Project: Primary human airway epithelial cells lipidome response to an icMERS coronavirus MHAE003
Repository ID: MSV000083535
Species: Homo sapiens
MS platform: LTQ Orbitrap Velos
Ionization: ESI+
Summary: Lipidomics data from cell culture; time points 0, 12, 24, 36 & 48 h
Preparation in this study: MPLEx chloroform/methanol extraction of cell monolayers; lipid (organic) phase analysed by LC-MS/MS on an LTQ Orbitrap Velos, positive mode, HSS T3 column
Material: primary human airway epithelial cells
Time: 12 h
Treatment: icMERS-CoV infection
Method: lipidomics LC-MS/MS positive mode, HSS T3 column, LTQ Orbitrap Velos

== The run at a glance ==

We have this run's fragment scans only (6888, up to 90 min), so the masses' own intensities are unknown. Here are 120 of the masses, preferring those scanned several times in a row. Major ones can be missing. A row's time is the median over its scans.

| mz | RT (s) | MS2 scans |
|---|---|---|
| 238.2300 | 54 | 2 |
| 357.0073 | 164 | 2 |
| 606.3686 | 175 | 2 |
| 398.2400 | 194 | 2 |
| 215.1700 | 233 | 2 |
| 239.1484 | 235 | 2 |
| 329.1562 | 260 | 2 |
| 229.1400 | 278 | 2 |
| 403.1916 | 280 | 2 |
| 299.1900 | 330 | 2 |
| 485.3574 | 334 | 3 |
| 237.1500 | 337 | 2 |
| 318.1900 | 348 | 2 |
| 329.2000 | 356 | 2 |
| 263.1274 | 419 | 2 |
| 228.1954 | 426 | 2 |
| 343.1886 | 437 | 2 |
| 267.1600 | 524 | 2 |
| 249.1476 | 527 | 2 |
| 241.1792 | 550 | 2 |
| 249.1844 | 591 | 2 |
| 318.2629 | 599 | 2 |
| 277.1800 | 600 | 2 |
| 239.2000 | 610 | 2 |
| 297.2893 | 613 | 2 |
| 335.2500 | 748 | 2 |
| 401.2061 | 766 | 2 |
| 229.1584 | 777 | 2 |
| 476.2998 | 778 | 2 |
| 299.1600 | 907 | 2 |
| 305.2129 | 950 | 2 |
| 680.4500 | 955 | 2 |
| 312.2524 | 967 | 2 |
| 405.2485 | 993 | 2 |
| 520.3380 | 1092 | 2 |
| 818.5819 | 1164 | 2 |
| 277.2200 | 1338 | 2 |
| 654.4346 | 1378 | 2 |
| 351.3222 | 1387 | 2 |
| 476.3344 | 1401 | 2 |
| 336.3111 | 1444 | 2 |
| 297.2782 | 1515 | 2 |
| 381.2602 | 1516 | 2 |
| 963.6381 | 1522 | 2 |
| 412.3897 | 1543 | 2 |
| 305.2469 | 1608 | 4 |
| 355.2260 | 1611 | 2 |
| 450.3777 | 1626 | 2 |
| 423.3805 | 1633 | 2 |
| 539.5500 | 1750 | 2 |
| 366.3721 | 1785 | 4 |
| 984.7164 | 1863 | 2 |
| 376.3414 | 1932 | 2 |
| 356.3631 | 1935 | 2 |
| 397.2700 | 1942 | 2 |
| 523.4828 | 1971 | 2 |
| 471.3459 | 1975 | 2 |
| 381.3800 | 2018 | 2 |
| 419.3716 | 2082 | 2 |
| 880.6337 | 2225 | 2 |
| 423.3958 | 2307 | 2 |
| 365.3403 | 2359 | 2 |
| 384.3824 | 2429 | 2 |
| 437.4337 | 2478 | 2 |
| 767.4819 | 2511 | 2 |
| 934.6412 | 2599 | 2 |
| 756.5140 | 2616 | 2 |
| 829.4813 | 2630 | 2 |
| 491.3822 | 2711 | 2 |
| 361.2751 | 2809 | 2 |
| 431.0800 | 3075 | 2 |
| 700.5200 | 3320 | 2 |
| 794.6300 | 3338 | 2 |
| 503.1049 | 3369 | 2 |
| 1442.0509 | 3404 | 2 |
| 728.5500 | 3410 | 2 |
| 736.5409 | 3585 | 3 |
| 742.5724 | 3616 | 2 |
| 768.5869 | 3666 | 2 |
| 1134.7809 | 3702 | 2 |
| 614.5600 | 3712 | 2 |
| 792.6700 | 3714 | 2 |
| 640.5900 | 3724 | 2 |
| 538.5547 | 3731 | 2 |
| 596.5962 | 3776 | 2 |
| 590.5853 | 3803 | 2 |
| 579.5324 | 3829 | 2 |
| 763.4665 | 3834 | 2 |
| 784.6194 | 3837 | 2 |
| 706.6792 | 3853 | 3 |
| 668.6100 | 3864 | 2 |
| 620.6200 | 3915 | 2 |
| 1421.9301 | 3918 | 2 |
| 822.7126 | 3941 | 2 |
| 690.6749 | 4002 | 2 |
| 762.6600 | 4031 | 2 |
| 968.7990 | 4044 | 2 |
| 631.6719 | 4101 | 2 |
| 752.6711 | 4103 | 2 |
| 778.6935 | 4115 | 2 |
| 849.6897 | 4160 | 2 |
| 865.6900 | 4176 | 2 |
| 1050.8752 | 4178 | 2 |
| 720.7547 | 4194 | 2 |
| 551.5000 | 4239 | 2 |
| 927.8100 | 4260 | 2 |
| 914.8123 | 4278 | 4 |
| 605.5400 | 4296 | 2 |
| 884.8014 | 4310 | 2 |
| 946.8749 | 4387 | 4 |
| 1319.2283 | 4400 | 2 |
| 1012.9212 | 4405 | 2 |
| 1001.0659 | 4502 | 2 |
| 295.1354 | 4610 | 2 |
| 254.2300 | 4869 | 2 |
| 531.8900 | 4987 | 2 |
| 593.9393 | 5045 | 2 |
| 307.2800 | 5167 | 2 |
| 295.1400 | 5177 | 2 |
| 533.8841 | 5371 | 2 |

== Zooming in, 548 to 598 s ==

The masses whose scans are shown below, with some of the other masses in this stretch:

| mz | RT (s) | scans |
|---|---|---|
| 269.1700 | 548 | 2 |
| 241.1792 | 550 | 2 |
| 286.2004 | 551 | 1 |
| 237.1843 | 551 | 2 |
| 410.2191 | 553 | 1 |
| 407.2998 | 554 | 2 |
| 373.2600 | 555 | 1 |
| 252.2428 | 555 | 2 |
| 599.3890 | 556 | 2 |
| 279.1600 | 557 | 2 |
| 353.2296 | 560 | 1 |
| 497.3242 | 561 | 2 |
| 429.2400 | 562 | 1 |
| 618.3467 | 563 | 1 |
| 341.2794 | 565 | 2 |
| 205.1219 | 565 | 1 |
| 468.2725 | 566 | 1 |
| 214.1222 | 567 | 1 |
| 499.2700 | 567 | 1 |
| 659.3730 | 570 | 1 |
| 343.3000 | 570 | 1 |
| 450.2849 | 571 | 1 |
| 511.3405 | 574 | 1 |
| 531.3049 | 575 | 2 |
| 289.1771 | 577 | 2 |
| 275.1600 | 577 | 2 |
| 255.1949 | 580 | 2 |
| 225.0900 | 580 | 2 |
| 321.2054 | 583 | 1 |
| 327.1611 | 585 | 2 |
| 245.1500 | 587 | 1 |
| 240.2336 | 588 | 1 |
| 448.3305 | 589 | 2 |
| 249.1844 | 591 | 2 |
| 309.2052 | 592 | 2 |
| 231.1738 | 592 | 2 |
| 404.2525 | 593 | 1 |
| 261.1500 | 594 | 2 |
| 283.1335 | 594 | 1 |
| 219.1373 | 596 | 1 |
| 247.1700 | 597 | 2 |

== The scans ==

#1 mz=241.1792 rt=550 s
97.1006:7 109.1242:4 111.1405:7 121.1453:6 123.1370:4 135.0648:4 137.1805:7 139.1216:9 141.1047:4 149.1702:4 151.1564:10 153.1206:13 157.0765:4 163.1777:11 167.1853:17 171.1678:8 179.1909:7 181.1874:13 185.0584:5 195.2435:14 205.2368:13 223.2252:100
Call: Composition C14H25O3+; not identified further. A better scan would help confirm this. Much of the strong signal is not assigned to this ion.

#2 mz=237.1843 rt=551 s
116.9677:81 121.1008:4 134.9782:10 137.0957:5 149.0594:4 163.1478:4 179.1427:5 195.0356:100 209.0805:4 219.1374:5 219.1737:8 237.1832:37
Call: C15H25O2+; most likely C15H24O2 as [M+H]+. No structure assigned. Much of the strong signal is not assigned to this ion.

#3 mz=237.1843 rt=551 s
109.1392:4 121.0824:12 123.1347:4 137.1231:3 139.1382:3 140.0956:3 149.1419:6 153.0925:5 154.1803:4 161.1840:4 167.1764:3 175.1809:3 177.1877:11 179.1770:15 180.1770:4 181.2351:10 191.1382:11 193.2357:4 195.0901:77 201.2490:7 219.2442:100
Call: Best ion formula, uncertain: C15H25O2+. A better scan would help confirm this. Much of the strong signal is not assigned to this ion.

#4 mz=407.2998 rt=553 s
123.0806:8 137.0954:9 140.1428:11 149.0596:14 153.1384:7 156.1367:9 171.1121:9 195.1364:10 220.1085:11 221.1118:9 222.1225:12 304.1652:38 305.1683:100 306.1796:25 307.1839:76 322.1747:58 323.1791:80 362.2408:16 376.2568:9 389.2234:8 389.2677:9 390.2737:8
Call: Best ion formula, uncertain: C22H39N4O3+. A better scan would help confirm this. Much of the strong signal is not assigned to this ion.

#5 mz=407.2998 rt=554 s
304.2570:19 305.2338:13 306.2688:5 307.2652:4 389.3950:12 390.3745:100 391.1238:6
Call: Best ion formula, uncertain: C22H39N4O3+. A better scan would help confirm this. Much of the strong signal is not assigned to this ion.

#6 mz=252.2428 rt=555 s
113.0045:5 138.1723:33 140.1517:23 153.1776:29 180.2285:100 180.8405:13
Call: Composition C15H30N3+; not identified further. A better scan would help confirm this. Much of the strong signal is not assigned to this ion.

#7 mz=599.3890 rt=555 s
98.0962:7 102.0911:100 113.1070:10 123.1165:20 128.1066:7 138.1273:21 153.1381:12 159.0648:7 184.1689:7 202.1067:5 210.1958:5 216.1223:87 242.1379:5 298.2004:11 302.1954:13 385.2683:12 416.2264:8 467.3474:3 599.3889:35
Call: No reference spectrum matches. Tentative formulas, best first: C31H55N2O9+, score 0.12. Fragments with one fitting formula: 153.1381 C9H17N2+, 138.1273 C9H16N+, 123.1165 C9H15+, 113.1070 C6H13N2+, 98.0962 C6H12N+.

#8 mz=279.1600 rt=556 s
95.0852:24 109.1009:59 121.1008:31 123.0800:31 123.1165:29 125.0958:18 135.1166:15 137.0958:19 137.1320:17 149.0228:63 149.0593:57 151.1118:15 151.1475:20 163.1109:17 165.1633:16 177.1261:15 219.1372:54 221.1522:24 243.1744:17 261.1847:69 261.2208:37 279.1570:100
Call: Best ion formula, uncertain: C16H23O4+. A better scan would help confirm this. (p = 0.75).
Peaks:
- 95.0852 = C7H11+ (loss of C9H12O4)
- 109.1009 = C8H13+ (loss of C8H10O4)
- 121.1008 = C9H13+ (loss of C7H10O4)
- 123.0800 = C8H11O+ (loss of C8H12O3)
- 123.1165 = C9H15+ (loss of C7H8O4)
- 125.0958 = C8H13O+ (loss of C8H10O3)
- 135.1166 = C10H15+ (loss of C6H8O4)
- 137.0958 = C9H13O+ (loss of C7H10O3)
- 137.1320 = C10H17+ (loss of C6H6O4)
- 149.0228 = C8H5O3+ (loss of C8H18O)
- 149.0593 = C9H9O2+ (loss of C7H14O2)
- 151.1118 = C10H15O+ (loss of C6H8O3)
- 151.1475 = C11H19+ (loss of C5H4O4)
- 163.1109 = C11H15O+ (loss of C5H8O3)
- 165.1633 = C12H21+ (loss of C4H2O4)
- 177.1261 = C12H17O+ (loss of C4H6O3)
- 219.1372 = C14H19O2+ (loss of C2H4O2)
- 221.1522 = C14H21O2+ (loss of C2H2O2)
- 279.1570 = C16H23O4+ (precursor)

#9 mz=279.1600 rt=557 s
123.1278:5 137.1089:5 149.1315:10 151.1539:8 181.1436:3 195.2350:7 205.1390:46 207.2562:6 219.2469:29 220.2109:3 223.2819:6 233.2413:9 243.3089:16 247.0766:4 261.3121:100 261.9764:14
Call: Best ion formula, uncertain: C16H23O4+. A better scan would help confirm this. Much of the strong signal is not assigned to this ion.

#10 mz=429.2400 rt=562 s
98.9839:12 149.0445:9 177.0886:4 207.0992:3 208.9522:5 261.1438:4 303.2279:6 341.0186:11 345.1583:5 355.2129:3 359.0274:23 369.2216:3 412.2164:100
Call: Likely siloxane background ion. A better scan would help confirm this. (p = 0.93)

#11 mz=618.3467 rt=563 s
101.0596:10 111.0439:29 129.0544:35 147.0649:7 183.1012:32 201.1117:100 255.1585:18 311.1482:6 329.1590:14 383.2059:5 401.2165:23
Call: Likely (AA-BD)3 cyclic, O=C1CCCCC(=O)OCCCCOC(=O)CCCCC(=O)OCCCCOC(=O)CCCCC(=O)OCCCCO1 (C30H48O12, [M+NH4]+). (p = 0.82). Likely class: Carboxylic acids and derivatives.
Ranked candidates for C30H48O12 [M+NH4]+:
- 0.82 (AA-BD)3 cyclic, O=C1CCCCC(=O)OCCCCOC(=O)CCCCC(=O)OCCCCOC(=O)CCCCC(=O)OCCCCO1
- 0.18 other
Peaks:
- 101.0596 = C5H9O2+
- 111.0439 = C6H7O2+
- 129.0544 = C6H9O3+
- 147.0649 = C6H11O4+
- 183.1012 = C10H15O3+
- 201.1117 = C10H17O4+
- 255.1585 = C14H23O4+
- 311.1482 = C16H23O6+
- 329.1590 = C16H25O7+
- 383.2059 = C20H31O7+
- 401.2165 = C20H33O8+

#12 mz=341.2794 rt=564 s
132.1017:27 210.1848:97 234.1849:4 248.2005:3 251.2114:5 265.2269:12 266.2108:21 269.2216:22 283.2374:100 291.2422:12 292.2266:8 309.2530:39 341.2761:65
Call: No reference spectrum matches. Tentative formulas, best first: C19H37N2O3+, score 0.59. The first would be C19H36N2O3 as [M+H]+. Assuming C19H37N2O3+: fragment formulas: 309.2530 C18H33N2O2+, 292.2266 C18H30NO2+, 291.2422 C18H31N2O+, 283.2374 C16H31N2O2+, 269.2216 C15H29N2O2+, 266.2108 C16H28NO2+, 265.2269 C16H29N2O+, 251.2114 C15H27N2O+, 210.1848 C13H24NO+, 132.1017 C6H14NO2+. Neutral losses: CH4O to 309.2530.

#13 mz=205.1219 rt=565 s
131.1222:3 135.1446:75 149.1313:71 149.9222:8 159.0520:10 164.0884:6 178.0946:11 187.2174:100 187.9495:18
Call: Composition C13H17O2+; not identified further. A better scan would help confirm this. Much of the strong signal is not assigned to this ion.

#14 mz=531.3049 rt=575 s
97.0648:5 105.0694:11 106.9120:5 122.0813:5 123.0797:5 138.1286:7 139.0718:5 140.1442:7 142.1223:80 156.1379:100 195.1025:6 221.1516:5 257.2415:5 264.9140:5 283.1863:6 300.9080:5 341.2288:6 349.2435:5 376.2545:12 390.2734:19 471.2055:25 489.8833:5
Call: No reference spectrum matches. Tentative formulas, best first: C29H43N2O7+, score 0.08. Fragments with one fitting formula: 105.0694 C8H9+.

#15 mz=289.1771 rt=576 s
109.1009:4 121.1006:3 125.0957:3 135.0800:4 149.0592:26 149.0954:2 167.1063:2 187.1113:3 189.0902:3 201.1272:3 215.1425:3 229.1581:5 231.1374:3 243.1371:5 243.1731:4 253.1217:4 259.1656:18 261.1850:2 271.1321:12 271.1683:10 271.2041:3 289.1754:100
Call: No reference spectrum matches. No formula scored well. Neutral losses: CH2O to 259.1656, CH2O2 to 243.1731. Fragments with one fitting formula: 121.1006 C9H13+, 109.1009 C8H13+.

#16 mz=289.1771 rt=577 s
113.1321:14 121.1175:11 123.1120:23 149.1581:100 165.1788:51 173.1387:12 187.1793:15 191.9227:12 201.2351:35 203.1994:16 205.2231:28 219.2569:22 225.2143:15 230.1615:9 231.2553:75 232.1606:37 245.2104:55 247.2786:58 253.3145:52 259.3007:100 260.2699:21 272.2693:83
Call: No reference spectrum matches. No formula scored well. Fragments with one fitting formula: 173.1387 C7H17N4O+, 113.1321 C8H17+.

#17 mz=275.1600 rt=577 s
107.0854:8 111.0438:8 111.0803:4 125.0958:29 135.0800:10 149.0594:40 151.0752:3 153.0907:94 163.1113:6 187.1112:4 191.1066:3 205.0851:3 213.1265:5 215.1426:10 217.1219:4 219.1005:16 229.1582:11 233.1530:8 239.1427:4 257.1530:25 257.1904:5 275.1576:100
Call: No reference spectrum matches. Tentative formulas, best first: C12H23N2O5+, score 0.35. Fragments with one fitting formula: 107.0854 C8H11+.

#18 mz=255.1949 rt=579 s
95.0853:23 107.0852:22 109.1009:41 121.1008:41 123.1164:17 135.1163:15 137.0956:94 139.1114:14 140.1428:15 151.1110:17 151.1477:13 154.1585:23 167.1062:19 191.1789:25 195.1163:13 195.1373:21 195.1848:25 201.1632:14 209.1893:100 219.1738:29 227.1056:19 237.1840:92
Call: C15H27O3+; most likely C15H26O3 as [M+H]+. No structure assigned. (p = 0.87).
Peaks:
- 95.0853 = C7H11+ (loss of C8H16O3)
- 107.0852 = C8H11+ (loss of C7H16O3)
- 109.1009 = C8H13+ (loss of C7H14O3)
- 121.1008 = C9H13+ (loss of C6H14O3)
- 123.1164 = C9H15+ (loss of C6H12O3)
- 135.1163 = C10H15+ (loss of C5H12O3)
- 137.0956 = C9H13O+ (loss of C6H14O2)
- 139.1114 = C9H15O+ (loss of C6H12O2)
- 151.1110 = C10H15O+ (loss of C5H12O2)
- 151.1477 = C11H19+ (loss of C4H8O3)
- 167.1062 = C10H15O2+ (loss of C5H12O)
- 191.1789 = C14H23+ (loss of CH2O2 + H2O)
- 195.1373 = C12H19O2+ (loss of C3H8O)
- 201.1632 = C15H21+ (loss of 3 H2O)
- 209.1893 = C14H25O+ (loss of CH2O2)
- 219.1738 = C15H23O+ (loss of 2 H2O)
- 237.1840 = C15H25O2+ (loss of H2O)

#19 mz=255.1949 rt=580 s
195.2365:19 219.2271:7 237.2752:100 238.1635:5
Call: Composition C15H27O3+; not identified further. A better scan would help confirm this. Much of the strong signal is not assigned to this ion.

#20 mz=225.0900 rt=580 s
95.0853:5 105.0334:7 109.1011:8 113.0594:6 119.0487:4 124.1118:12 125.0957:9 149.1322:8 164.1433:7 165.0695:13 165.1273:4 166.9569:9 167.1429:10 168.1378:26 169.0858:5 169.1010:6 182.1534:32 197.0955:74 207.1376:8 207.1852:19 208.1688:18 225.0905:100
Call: C15H13O2+; most likely C15H12O2 as [M+H]+. No structure assigned.

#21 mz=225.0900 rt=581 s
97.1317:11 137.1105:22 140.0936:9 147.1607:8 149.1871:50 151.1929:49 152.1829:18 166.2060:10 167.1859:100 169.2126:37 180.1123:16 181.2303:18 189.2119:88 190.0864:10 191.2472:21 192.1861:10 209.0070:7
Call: Composition C15H13O2+; not identified further. A better scan would help confirm this. Much of the strong signal is not assigned to this ion.

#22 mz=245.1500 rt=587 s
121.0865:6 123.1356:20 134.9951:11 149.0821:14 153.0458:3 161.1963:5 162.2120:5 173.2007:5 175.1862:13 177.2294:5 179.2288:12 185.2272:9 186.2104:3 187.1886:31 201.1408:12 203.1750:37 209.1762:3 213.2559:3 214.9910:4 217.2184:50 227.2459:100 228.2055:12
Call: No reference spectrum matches. No formula scored well. Fragments with one fitting formula: 121.0865 C5H13O3+.

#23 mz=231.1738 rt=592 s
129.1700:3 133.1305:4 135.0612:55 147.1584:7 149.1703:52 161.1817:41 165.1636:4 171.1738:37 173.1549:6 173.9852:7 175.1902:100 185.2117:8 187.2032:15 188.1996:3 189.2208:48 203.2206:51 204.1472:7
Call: Composition C16H23O+; not identified further. A better scan would help confirm this. Much of the strong signal is not assigned to this ion.

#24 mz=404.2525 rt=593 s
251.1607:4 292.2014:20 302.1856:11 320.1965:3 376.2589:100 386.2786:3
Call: Best ion formula, uncertain: C22H34N3O4+. (p = 0.83).
Peaks:
- 292.2014 = C16H26N3O2+ (loss of C6H8O2)
- 302.1856 = C17H24N3O2+ (loss of C5H10O2)
- 376.2589 = C21H34N3O3+ (loss of CO)

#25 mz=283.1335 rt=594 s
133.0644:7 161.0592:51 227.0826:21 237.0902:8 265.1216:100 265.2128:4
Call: C18H19O3+; most likely C18H18O3 as [M+H]+. No structure assigned. (p = 0.77).
Peaks:
- 133.0644 = C9H9O+ (loss of C9H10O2)
- 161.0592 = C10H9O2+ (loss of C8H10O)
- 237.0902 = C16H13O2+ (loss of C2H6O)
- 265.1216 = C18H17O2+ (loss of H2O)

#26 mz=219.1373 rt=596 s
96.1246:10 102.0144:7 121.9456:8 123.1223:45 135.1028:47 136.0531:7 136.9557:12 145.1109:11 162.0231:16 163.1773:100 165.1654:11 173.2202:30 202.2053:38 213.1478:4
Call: Composition C14H19O2+; not identified further. A better scan would help confirm this. Much of the strong signal is not assigned to this ion.

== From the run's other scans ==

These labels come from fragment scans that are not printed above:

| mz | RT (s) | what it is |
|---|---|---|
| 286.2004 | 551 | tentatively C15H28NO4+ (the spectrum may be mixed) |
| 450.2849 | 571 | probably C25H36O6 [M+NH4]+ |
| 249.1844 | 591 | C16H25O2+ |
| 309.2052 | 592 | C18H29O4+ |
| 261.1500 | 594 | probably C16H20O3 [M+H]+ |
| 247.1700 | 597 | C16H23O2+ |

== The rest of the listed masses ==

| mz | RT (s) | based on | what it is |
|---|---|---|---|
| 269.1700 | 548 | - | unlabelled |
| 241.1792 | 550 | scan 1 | probably C14H25O3+ (the spectrum may be mixed) |
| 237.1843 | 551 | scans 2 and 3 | probably C15H24O2 [M+H]+ (the spectrum may be mixed) |
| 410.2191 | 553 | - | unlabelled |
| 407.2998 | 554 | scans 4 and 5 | tentatively C22H39N4O3+ (the spectrum may be mixed) |
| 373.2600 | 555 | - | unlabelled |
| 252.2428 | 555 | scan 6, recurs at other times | probably C15H30N3+ (the spectrum may be mixed) (perhaps background, or a peak's tail) |
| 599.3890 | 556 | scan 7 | unlabelled |
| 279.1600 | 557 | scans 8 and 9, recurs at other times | tentatively C16H23O4+ (perhaps background, or a peak's tail) |
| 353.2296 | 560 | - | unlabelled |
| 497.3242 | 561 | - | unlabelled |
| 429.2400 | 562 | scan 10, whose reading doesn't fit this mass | unlabelled |
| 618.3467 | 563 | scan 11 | likely (AA-BD)3 cyclic, C30H48O12 [M+NH4]+, usually a lab contaminant |
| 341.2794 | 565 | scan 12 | unlabelled |
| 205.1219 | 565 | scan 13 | probably C13H17O2+ (the spectrum may be mixed) |
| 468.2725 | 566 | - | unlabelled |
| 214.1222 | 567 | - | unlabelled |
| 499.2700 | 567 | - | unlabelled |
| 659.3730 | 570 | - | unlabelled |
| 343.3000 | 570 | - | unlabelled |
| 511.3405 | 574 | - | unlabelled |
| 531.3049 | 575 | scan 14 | unlabelled |
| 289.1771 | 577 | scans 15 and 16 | unlabelled |
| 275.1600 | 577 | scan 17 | unlabelled |
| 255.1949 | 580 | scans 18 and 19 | probably C15H26O3 [M+H]+ |
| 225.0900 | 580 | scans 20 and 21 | probably C15H12O2 [M+H]+ |
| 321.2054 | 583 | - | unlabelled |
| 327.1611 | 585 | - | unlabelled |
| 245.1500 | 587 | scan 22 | unlabelled |
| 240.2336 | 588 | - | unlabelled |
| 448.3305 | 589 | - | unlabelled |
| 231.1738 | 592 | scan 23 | probably C16H23O+ (the spectrum may be mixed) |
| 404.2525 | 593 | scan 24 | tentatively C22H34N3O4+ |
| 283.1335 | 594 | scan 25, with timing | probably C18H18O3 [M+H]+, though it may just be [M+Na]+ of the molecule that gives 261.1500 (C16H20O3) |
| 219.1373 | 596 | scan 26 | probably C14H19O2+ (the spectrum may be mixed) |